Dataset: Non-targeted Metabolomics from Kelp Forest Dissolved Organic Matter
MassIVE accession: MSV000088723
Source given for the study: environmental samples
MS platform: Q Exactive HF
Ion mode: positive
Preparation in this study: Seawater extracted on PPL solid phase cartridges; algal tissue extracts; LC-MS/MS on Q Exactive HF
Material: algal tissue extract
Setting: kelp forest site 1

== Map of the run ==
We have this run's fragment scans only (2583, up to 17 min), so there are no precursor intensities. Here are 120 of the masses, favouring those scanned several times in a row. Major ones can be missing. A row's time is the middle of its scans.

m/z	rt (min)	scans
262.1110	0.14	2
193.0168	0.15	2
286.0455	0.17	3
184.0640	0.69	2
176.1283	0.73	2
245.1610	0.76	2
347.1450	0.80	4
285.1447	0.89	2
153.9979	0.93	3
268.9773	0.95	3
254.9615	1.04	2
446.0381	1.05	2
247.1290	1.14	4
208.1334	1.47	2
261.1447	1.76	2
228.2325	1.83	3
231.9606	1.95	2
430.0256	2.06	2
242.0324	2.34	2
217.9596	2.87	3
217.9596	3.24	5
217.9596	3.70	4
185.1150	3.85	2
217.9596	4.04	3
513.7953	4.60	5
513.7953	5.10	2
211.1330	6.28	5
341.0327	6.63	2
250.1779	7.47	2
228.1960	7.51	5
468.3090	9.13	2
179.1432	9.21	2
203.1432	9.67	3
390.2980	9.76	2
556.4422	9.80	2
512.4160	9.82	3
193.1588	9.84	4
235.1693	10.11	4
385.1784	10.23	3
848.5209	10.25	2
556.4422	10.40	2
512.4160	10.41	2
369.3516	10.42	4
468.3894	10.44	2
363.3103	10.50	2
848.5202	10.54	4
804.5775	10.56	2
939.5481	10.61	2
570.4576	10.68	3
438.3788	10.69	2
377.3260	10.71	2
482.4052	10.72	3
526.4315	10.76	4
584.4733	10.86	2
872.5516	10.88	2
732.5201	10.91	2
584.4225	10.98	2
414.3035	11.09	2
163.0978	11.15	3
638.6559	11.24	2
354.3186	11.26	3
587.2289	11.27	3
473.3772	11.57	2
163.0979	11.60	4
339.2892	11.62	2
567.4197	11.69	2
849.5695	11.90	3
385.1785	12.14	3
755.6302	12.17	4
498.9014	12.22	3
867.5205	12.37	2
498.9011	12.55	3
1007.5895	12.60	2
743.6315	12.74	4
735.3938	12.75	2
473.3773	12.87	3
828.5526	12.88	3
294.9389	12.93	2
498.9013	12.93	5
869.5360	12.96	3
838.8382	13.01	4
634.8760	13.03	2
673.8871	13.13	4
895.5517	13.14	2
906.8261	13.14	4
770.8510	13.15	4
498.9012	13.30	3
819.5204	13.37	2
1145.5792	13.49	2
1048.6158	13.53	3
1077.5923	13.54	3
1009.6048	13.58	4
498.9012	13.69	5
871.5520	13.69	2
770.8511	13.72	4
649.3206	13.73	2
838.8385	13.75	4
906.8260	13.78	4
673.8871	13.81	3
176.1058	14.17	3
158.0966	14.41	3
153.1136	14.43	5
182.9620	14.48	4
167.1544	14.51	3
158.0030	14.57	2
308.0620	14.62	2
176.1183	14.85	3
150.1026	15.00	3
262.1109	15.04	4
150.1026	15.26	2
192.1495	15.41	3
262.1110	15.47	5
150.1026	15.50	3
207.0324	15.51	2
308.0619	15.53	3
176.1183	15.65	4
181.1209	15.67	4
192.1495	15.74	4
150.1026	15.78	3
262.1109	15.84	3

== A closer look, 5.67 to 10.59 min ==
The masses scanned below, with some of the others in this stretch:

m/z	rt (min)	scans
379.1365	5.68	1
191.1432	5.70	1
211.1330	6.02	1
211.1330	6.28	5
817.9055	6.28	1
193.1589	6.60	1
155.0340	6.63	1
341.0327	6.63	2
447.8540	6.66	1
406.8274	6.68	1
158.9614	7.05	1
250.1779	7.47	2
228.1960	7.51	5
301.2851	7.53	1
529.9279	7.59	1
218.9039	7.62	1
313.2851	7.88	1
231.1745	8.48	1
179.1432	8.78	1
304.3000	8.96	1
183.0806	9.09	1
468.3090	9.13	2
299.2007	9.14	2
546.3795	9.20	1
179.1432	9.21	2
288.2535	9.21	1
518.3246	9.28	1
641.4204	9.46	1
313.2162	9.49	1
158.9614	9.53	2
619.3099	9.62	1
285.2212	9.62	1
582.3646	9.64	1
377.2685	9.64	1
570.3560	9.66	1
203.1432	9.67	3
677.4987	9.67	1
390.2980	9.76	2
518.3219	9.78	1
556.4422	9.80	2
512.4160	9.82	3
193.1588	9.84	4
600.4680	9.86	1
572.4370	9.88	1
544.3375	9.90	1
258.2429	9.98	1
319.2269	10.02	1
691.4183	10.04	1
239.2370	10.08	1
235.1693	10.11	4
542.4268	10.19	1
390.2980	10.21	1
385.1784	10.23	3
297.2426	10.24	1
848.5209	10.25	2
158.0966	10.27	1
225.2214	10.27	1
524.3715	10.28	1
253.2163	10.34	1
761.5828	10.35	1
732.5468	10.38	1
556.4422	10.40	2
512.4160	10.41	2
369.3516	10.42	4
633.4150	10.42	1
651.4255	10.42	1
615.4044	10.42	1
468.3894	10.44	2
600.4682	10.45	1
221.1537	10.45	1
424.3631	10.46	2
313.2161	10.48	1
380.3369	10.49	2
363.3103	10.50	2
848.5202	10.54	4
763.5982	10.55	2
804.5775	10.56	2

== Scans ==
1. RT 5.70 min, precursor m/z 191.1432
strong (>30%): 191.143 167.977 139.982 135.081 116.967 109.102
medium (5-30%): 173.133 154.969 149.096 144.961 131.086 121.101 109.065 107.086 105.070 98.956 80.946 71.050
The ion is C13H19O+. Some main peaks are unassigned, so the spectrum may be mixed.

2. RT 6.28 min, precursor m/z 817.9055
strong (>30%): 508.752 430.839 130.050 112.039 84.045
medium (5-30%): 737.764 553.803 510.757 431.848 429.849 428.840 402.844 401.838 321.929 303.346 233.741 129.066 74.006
Fragments with one fitting formula: 130.050 C5H8NO3+, 129.066 C5H9N2O2+, 112.039 C5H6NO2+, 84.045 C4H6NO+. Often a marker: 84.045 (glutamate or glutamine fragment); isomers are possible.

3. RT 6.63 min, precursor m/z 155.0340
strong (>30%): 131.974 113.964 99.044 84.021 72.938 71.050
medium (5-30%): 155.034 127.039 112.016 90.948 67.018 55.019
Ion C7H7O4+, likely [M+H]+ of C7H6O4; structure open. (p = 0.85).
Annotated peaks: 155.034 C7H7O4+ precursor; 127.039 C6H7O3+ loss of CO; 99.044 C5H7O2+ loss of C2O2; 71.050 C4H7O+ loss of C3O3; 67.018 C4H3O+ loss of C3H4O3; 55.019 C3H3O+
Candidates for C7H6O4 [M+H]+, with the chance of each: 2-(3-methoxy-5-oxofuran-2-ylidene)acetaldehyde, COC1=CC(=O)OC1=CC=O, p=0.07; COc1cc(C=O)oc1C=O (in silico), p=0.07; 5-methoxy-4-oxopyran-2-carbaldehyde, COc1coc(C=O)cc1=O, p=0.06; none of these, p=0.80

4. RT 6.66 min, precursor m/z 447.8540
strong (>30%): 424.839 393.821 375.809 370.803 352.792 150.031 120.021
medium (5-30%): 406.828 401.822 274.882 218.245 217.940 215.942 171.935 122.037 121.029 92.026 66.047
Likely inorganic or metal-containing ion. (p = 0.80)

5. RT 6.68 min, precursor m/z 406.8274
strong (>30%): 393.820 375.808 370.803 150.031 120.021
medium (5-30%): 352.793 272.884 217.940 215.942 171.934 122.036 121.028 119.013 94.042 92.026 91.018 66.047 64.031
Fragments with one fitting formula: 121.028 C7H5O2+.

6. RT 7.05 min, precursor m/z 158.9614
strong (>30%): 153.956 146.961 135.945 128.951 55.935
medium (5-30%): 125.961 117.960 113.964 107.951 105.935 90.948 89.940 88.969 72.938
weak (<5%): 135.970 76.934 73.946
Likely salt cluster ion. (p = 0.80)

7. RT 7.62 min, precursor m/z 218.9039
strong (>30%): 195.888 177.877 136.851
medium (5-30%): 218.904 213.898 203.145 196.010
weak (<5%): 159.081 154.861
Likely inorganic or metal-containing ion. (p = 0.80)

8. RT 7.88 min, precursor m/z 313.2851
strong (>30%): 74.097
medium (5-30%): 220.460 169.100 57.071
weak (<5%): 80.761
The ion is C18H37N2O2+. (p = 0.99).
Annotated peaks: 74.097 C4H12N+; 57.071 C4H9+

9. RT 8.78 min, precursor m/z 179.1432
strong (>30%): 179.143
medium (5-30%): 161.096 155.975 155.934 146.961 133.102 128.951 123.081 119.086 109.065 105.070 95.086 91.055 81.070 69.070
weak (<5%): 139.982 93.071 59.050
Ion C12H19O+, likely [M+H]+ of C12H18O; structure open. (p = 0.84).
Annotated peaks: 179.143 C12H19O+ precursor; 133.102 C10H13+ loss of C2H6O; 123.081 C8H11O+ loss of C4H8; 119.086 C9H11+ loss of C3H8O; 109.065 C7H9O+ loss of C5H10; 105.070 C8H9+ loss of C4H10O; 95.086 C7H11+ loss of C5H8O; 93.071 C7H9+ loss of C5H10O; 91.055 C7H7+ loss of C5H12O; 81.070 C6H9+ loss of C6H10O; 69.070 C5H9+; 59.050 C3H7O+

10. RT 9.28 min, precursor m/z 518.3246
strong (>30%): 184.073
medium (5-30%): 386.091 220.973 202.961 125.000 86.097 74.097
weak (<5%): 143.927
Ion C26H49NO7P+, likely [M+H]+ of C26H48NO7P; structure open. (p = 0.74). Class: Glycerophospholipids.
Annotated peaks: 184.073 C5H15NO4P+; 125.000 C2H6O4P+; 86.097 C5H12N+; 74.097 C4H12N+

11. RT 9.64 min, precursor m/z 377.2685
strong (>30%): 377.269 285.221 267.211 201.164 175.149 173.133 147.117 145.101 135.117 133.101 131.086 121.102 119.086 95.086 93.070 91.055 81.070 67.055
Probably MG 20:5, C23H36O4, as [M+H]+. (p = 0.80).
Annotated peaks: 377.269 C23H37O4+ precursor; 285.221 C20H29O+ loss of C3H8O3; 267.211 C20H27+; 201.164 C15H21+; 175.149 C13H19+; 173.133 C13H17+; 147.117 C11H15+; 145.101 C11H13+; 135.117 C10H15+; 133.101 C10H13+; 131.086 C10H11+; 121.102 C9H13+; 119.086 C9H11+; 95.086 C7H11+; 93.070 C7H9+; 91.055 C7H7+; 81.070 C6H9+; 67.055 C5H7+

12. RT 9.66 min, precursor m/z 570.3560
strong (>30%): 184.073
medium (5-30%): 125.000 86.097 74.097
The ion is C30H53NO7P+. (p = 1.00).
Annotated peaks: 184.073 C5H15NO4P+; 125.000 C2H6O4P+; 86.097 C5H12N+; 74.097 C4H12N+

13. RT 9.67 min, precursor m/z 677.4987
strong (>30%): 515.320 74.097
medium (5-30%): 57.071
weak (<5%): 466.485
Fragments with one fitting formula: 74.097 C4H12N+, 57.071 C4H9+.

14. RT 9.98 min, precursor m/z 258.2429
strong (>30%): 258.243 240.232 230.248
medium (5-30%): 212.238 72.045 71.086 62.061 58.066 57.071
Ion C15H32NO2+, likely [M+H]+ of C15H31NO2; structure open. (p = 0.93). Class: Carboxylic acids and derivatives.
Annotated peaks: 258.243 C15H32NO2+ precursor; 240.232 C15H30NO+ loss of H2O; 230.248 C14H32NO+ loss of CO; 212.238 C14H30N+ loss of CH2O2; 72.045 C3H6NO+; 71.086 C5H11+; 62.061 C2H8NO+; 58.066 C3H8N+; 57.071 C4H9+
Candidates for C15H31NO2 [M+H]+, with the chance of each: CCCCCCCCCCCCN(C=O)CCO (in silico), p=0.20; none of these, p=0.80

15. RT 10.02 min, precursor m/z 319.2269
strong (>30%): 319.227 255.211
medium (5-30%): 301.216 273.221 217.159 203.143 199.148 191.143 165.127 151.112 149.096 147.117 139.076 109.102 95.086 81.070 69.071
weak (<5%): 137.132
Ion C20H31O3+, likely [M+H]+ of C20H30O3; structure open. (p = 0.94). Class: Prenol lipids.
Annotated peaks: 319.227 C20H31O3+ precursor; 301.216 C20H29O2+ loss of H2O; 273.221 C19H29O+ loss of CH2O2; 255.211 C19H27+ loss of CH2O2 + H2O; 217.159 C15H21O+; 203.143 C14H19O+; 199.148 C15H19+; 191.143 C13H19O+; 165.127 C11H17O+; 151.112 C10H15O+; 149.096 C10H13O+; 147.117 C11H15+; 139.076 C8H11O2+; 137.132 C10H17+; 109.102 C8H13+; 95.086 C7H11+; 81.070 C6H9+; 69.071 C5H9+

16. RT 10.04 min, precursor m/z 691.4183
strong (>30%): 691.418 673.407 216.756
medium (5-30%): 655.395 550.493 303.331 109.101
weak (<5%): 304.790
Tentative composition C40H60NaO8+.

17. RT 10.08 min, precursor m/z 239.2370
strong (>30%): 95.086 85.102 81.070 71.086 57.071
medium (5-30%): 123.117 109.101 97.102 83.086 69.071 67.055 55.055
The ion is C16H31O+. (p = 1.00). Class: Fatty Acyls.
Annotated peaks: 123.117 C9H15+; 109.101 C8H13+; 97.102 C7H13+; 95.086 C7H11+; 85.102 C6H13+; 83.086 C6H11+; 81.070 C6H9+; 71.086 C5H11+; 69.071 C5H9+; 67.055 C5H7+; 57.071 C4H9+; 55.055 C4H7+

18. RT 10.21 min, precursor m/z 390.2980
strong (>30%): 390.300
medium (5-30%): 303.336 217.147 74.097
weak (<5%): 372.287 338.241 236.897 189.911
Fragments with one fitting formula: 74.097 C4H12N+.

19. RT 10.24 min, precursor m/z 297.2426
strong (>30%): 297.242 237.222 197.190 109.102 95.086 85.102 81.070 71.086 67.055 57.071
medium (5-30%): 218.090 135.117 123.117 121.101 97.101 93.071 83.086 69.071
The ion is C18H33O3+. (p = 1.00).
Annotated peaks: 297.242 C18H33O3+ precursor; 237.222 C16H29O+ loss of C2H4O2; 197.190 C13H25O+; 135.117 C10H15+; 123.117 C9H15+; 121.101 C9H13+; 109.102 C8H13+; 97.101 C7H13+; 95.086 C7H11+; 93.071 C7H9+; 85.102 C6H13+; 83.086 C6H11+; 81.070 C6H9+; 71.086 C5H11+; 69.071 C5H9+; 67.055 C5H7+; 57.071 C4H9+

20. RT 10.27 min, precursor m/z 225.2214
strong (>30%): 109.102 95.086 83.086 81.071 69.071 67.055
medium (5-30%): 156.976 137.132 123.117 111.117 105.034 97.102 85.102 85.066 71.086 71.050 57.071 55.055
The ion is C15H29O+. (p = 1.00).
Annotated peaks: 137.132 C10H17+ loss of C5H12O; 123.117 C9H15+; 111.117 C8H15+; 109.102 C8H13+; 97.102 C7H13+; 95.086 C7H11+; 85.102 C6H13+; 85.066 C5H9O+; 83.086 C6H11+; 81.071 C6H9+; 71.086 C5H11+; 71.050 C4H7O+; 69.071 C5H9+; 67.055 C5H7+; 57.071 C4H9+; 55.055 C4H7+
Candidates, with the chance of each: Cyclopentadecanone, O=C1CCCCCCCCCCCCCC1 as [M+H]+, p=0.11; 15-hydroxypentadecan-2-one, CC(=O)CCCCCCCCCCCCCO as [M+H-H2O]+, p=0.08; 13-hydroxypentadecan-2-one, CCC(O)CCCCCCCCCCC(C)=O as [M+H-H2O]+, p=0.05; none of these, p=0.76

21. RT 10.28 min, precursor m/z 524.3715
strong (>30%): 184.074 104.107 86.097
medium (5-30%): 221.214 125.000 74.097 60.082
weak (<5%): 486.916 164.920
LPC 18:0, C26H54NO7P, [M+H]+; lysophosphatidylcholine by its class-specific fragments. The spectrum gives chain length, not branching or attachment site.
Annotated peaks: 184.074 C5H15NO4P+; 125.000 C2H6O4P+; 104.107 C5H14NO+; 86.097 C5H12N+; 74.097 C4H12N+; 60.082 C3H10N+

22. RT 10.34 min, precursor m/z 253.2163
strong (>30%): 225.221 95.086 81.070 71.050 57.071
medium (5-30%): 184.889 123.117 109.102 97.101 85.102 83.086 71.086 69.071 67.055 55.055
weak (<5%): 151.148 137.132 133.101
The ion is C16H29O2+. (p = 1.00). Class: Fatty Acyls.
Annotated peaks: 225.221 C15H29O+ loss of CO; 151.148 C11H19+; 137.132 C10H17+; 133.101 C10H13+; 123.117 C9H15+; 109.102 C8H13+; 97.101 C7H13+; 95.086 C7H11+; 85.102 C6H13+; 83.086 C6H11+; 81.070 C6H9+; 71.086 C5H11+; 71.050 C4H7O+; 69.071 C5H9+; 67.055 C5H7+; 57.071 C4H9+; 55.055 C4H7+

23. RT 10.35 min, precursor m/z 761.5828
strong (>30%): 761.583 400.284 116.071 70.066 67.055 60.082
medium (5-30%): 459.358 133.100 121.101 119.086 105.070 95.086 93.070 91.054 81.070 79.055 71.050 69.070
Fragments with one fitting formula: 121.101 C9H13+, 119.086 C9H11+, 116.071 C5H10NO2+, 105.070 C8H9+, 95.086 C7H11+, 93.070 C7H9+, 91.054 C7H7+, 81.070 C6H9+, 71.050 C4H7O+, 70.066 C4H8N+, 69.070 C5H9+, 67.055 C5H7+. Often a marker: 91.054 (benzyl or tropylium), 70.066 (proline immonium); isomers are possible.

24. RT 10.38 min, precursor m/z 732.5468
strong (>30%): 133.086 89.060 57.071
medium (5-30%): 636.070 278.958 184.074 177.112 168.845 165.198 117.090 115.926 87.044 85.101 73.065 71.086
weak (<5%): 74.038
Ion C36H78NO13+, likely [M+NH4]+ of C36H74O13; structure open. (p = 0.91).
Annotated peaks: 177.112 C8H17O4+; 133.086 C6H13O3+; 117.090 C6H13O2+; 89.060 C4H9O2+; 87.044 C4H7O2+; 85.101 C6H13+; 73.065 C4H9O+; 71.086 C5H11+; 57.071 C4H9+
Candidates for C36H74O13 [M+NH4]+, with the chance of each: CCCCCCCCCCCCOCCOCCOCCOCCOCCOCCOCCOCCOCCOCCOCCOCCO, p=0.46; none of these, p=0.54

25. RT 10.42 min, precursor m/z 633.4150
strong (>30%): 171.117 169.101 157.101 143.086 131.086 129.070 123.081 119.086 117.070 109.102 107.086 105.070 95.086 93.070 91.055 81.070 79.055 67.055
Level 3: related to the [M+H]+ ion of Fucoxanthin, CC(=O)OC1CC(C)(C)C(=C=CC(C)=CC=CC(C)=CC=CC=C(C)C=CC=C(C)C(=O)CC23OC2(C)CC(O)CC3(C)C)C(C)(O)C1, with -C2H2 (-26.0157 Da). (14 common, 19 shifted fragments) Formula C40H56O6, [M+H]+. The formula is firmer than the structure.
Annotated peaks: 171.117 C13H15+; 169.101 C13H13+; 157.101 C12H13+; 143.086 C11H11+; 131.086 C10H11+; 129.070 C10H9+; 123.081 C8H11O+; 119.086 C9H11+; 117.070 C9H9+; 109.102 C8H13+; 107.086 C8H11+; 105.070 C8H9+; 95.086 C7H11+; 93.070 C7H9+; 91.055 C7H7+; 81.070 C6H9+; 79.055 C6H7+; 67.055 C5H7+

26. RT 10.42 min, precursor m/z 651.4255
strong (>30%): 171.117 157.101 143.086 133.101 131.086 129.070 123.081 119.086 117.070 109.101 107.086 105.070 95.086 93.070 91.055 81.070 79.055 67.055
Tentative formulas, best first: C40H59O7+ 0.82. If right, neutral C40H58O7, [M+H]+. Under C40H59O7+: assigned product ions: 171.117 C13H15+, 157.101 C12H13+, 143.086 C11H11+, 133.101 C10H13+, 131.086 C10H11+, 129.070 C10H9+, 123.081 C8H11O+, 119.086 C9H11+, 117.070 C9H9+, 109.101 C8H13+, 107.086 C8H11+, 105.070 C8H9+, 95.086 C7H11+, 93.070 C7H9+, 91.055 C7H7+, 81.070 C6H9+, 79.055 C6H7+, 67.055 C5H7+.

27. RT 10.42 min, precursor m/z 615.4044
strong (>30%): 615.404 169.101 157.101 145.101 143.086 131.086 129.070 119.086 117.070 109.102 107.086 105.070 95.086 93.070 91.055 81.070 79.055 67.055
Appears at about the same time as scan 25, and together they fit one molecule, C40H56O6, as [M+H]+ there and [M+H-H2O]+ here. That would make the ion C40H55O5+.
Annotated peaks: 615.404 C40H55O5+ precursor; 169.101 C13H13+; 157.101 C12H13+; 145.101 C11H13+; 143.086 C11H11+; 131.086 C10H11+; 129.070 C10H9+; 119.086 C9H11+; 117.070 C9H9+; 109.102 C8H13+; 107.086 C8H11+; 105.070 C8H9+; 95.086 C7H11+; 93.070 C7H9+; 91.055 C7H7+; 81.070 C6H9+; 79.055 C6H7+; 67.055 C5H7+

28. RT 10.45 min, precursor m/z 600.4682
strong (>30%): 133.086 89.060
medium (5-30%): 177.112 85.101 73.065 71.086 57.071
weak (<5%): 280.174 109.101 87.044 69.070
Polidocanol, C30H62O10, [M+NH4]+, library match (level 2). SMILES CCCCCCCCCCCCOCCOCCOCCOCCOCCOCCOCCOCCOCCO The spectrum does not place double bonds or branches. Class: Organooxygen compounds.
Annotated peaks: 133.086 C6H13O3+; 89.060 C4H9O2+; 85.101 C6H13+; 73.065 C4H9O+; 71.086 C5H11+; 57.071 C4H9+

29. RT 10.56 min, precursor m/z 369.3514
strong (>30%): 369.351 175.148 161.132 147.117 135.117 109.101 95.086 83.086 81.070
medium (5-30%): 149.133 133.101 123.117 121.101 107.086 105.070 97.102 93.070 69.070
The ion is C27H45+. (p = 1.00). Class: Steroids and steroid derivatives.
Annotated peaks: 369.351 C27H45+ precursor; 175.148 C13H19+; 161.132 C12H17+; 149.133 C11H17+; 147.117 C11H15+; 135.117 C10H15+; 133.101 C10H13+; 123.117 C9H15+; 121.101 C9H13+; 109.101 C8H13+; 107.086 C8H11+; 105.070 C8H9+; 97.102 C7H13+; 95.086 C7H11+; 93.070 C7H9+; 83.086 C6H11+; 81.070 C6H9+; 69.070 C5H9+
Candidates, with the chance of each: Cholestan-3-One, CC(C)CCCC(C)C1CCC2C3CCC4CC(=O)CCC4(C)C3CCC12C as [M+H-H2O]+, p=0.18; 5-beta-cholestan-3-beta,6-beta-diol, CC(C)CCCC(C)C1CCC2C3CC(O)C4CC(O)CCC4(C)C3CCC12C as [M+H-2H2O]+, p=0.07; 5beta-cholestane-3alpha,7alpha-diol, CC(C)CCCC(C)C1CCC2C3C(O)CC4CC(O)CCC4(C)C3CCC12C as [M+H-2H2O]+, p=0.06; 5alpha-Hydroxycholesterol, CC(C)CCCC(C)C1CCC2C3CCC4(O)CC(O)CCC4(C)C3CCC12C as [M+H-2H2O]+, p=0.06; CC(C)CCCC(C)C1CCC2C3CCC4CC(O)CC(O)C4(C)C3CCC12C as [M+H-2H2O]+, p=0.05; none of these, p=0.58

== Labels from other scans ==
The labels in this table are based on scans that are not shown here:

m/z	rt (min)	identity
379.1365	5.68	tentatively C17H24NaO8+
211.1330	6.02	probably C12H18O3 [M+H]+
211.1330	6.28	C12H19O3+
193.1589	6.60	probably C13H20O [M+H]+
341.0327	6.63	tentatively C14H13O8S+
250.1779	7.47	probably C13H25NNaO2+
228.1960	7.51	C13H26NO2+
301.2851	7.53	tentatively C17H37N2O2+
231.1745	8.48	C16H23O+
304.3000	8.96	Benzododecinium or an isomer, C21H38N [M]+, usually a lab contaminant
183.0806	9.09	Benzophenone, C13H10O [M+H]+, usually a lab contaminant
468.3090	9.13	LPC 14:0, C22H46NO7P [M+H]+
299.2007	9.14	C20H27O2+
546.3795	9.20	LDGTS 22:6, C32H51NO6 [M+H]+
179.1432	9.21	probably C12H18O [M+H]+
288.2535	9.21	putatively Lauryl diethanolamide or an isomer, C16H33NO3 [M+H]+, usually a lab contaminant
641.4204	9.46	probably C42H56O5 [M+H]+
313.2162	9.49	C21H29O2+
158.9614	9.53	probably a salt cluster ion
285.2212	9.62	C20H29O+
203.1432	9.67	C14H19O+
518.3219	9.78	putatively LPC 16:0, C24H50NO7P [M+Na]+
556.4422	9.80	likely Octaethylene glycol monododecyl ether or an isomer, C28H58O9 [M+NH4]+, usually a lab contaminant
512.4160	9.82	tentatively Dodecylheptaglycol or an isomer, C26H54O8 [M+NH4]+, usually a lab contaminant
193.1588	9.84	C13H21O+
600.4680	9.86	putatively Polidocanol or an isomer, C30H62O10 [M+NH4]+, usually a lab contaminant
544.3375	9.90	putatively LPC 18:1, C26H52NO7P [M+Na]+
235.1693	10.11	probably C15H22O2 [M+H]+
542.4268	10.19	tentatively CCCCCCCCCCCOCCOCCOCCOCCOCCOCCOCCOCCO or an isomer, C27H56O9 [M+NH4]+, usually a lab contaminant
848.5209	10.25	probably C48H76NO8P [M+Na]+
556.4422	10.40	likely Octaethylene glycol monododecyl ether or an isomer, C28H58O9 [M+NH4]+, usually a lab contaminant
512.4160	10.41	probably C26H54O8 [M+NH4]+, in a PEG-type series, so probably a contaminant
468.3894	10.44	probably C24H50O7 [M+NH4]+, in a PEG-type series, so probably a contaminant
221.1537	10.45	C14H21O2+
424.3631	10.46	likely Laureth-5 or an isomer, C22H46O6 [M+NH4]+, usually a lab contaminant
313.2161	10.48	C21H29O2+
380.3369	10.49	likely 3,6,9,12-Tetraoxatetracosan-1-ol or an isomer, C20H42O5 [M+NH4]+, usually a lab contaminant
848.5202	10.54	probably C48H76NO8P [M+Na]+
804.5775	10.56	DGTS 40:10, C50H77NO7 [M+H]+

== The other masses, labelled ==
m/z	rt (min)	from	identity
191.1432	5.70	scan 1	probably C13H19O+ (the spectrum may be mixed)
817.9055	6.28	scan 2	unknown
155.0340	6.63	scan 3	probably C7H6O4 [M+H]+
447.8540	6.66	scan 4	probably an inorganic or metal-containing ion
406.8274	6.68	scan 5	unknown
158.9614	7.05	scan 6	probably a salt cluster ion
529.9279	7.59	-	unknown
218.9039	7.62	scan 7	probably an inorganic or metal-containing ion
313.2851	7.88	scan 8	C18H37N2O2+
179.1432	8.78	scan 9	probably C12H18O [M+H]+
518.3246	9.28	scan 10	probably C26H48NO7P [M+H]+
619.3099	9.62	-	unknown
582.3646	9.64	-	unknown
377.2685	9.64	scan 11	likely MG 20:5, C23H36O4 [M+H]+
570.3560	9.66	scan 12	C30H53NO7P+
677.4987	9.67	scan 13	unknown
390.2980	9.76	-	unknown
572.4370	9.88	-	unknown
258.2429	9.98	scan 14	probably C15H31NO2 [M+H]+
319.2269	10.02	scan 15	probably C20H30O3 [M+H]+
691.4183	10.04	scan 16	tentatively C40H60NaO8+
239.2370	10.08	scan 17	C16H31O+
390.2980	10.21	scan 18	unknown
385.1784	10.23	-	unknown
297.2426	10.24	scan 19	C18H33O3+
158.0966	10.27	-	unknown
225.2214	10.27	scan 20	C15H29O+
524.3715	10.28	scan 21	LPC 18:0, C26H54NO7P [M+H]+
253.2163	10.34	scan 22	C16H29O2+
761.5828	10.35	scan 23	unknown
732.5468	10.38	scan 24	probably C36H74O13 [M+NH4]+, in a PEG-type series, so probably a contaminant
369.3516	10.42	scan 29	C27H45+
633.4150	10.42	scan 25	probably C40H56O6 [M+H]+
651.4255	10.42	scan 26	unknown
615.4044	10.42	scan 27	probably C40H54O5 [M+H]+
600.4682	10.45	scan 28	putatively Polidocanol or an isomer, C30H62O10 [M+NH4]+, usually a lab contaminant
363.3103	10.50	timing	probably [M+H]+ of the molecule that gives 380.3369 (likely 3,6,9,12-Tetraoxatetracosan-1-ol or an isomer), usually a lab contaminant
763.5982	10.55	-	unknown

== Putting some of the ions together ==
- At 10.49 min, 2 masses probably come from one molecule, likely 3,6,9,12-Tetraoxatetracosan-1-ol or an isomer (C20H42O5), usually a lab contaminant: 380.3369 [M+NH4]+ and 363.3103 [M+H]+.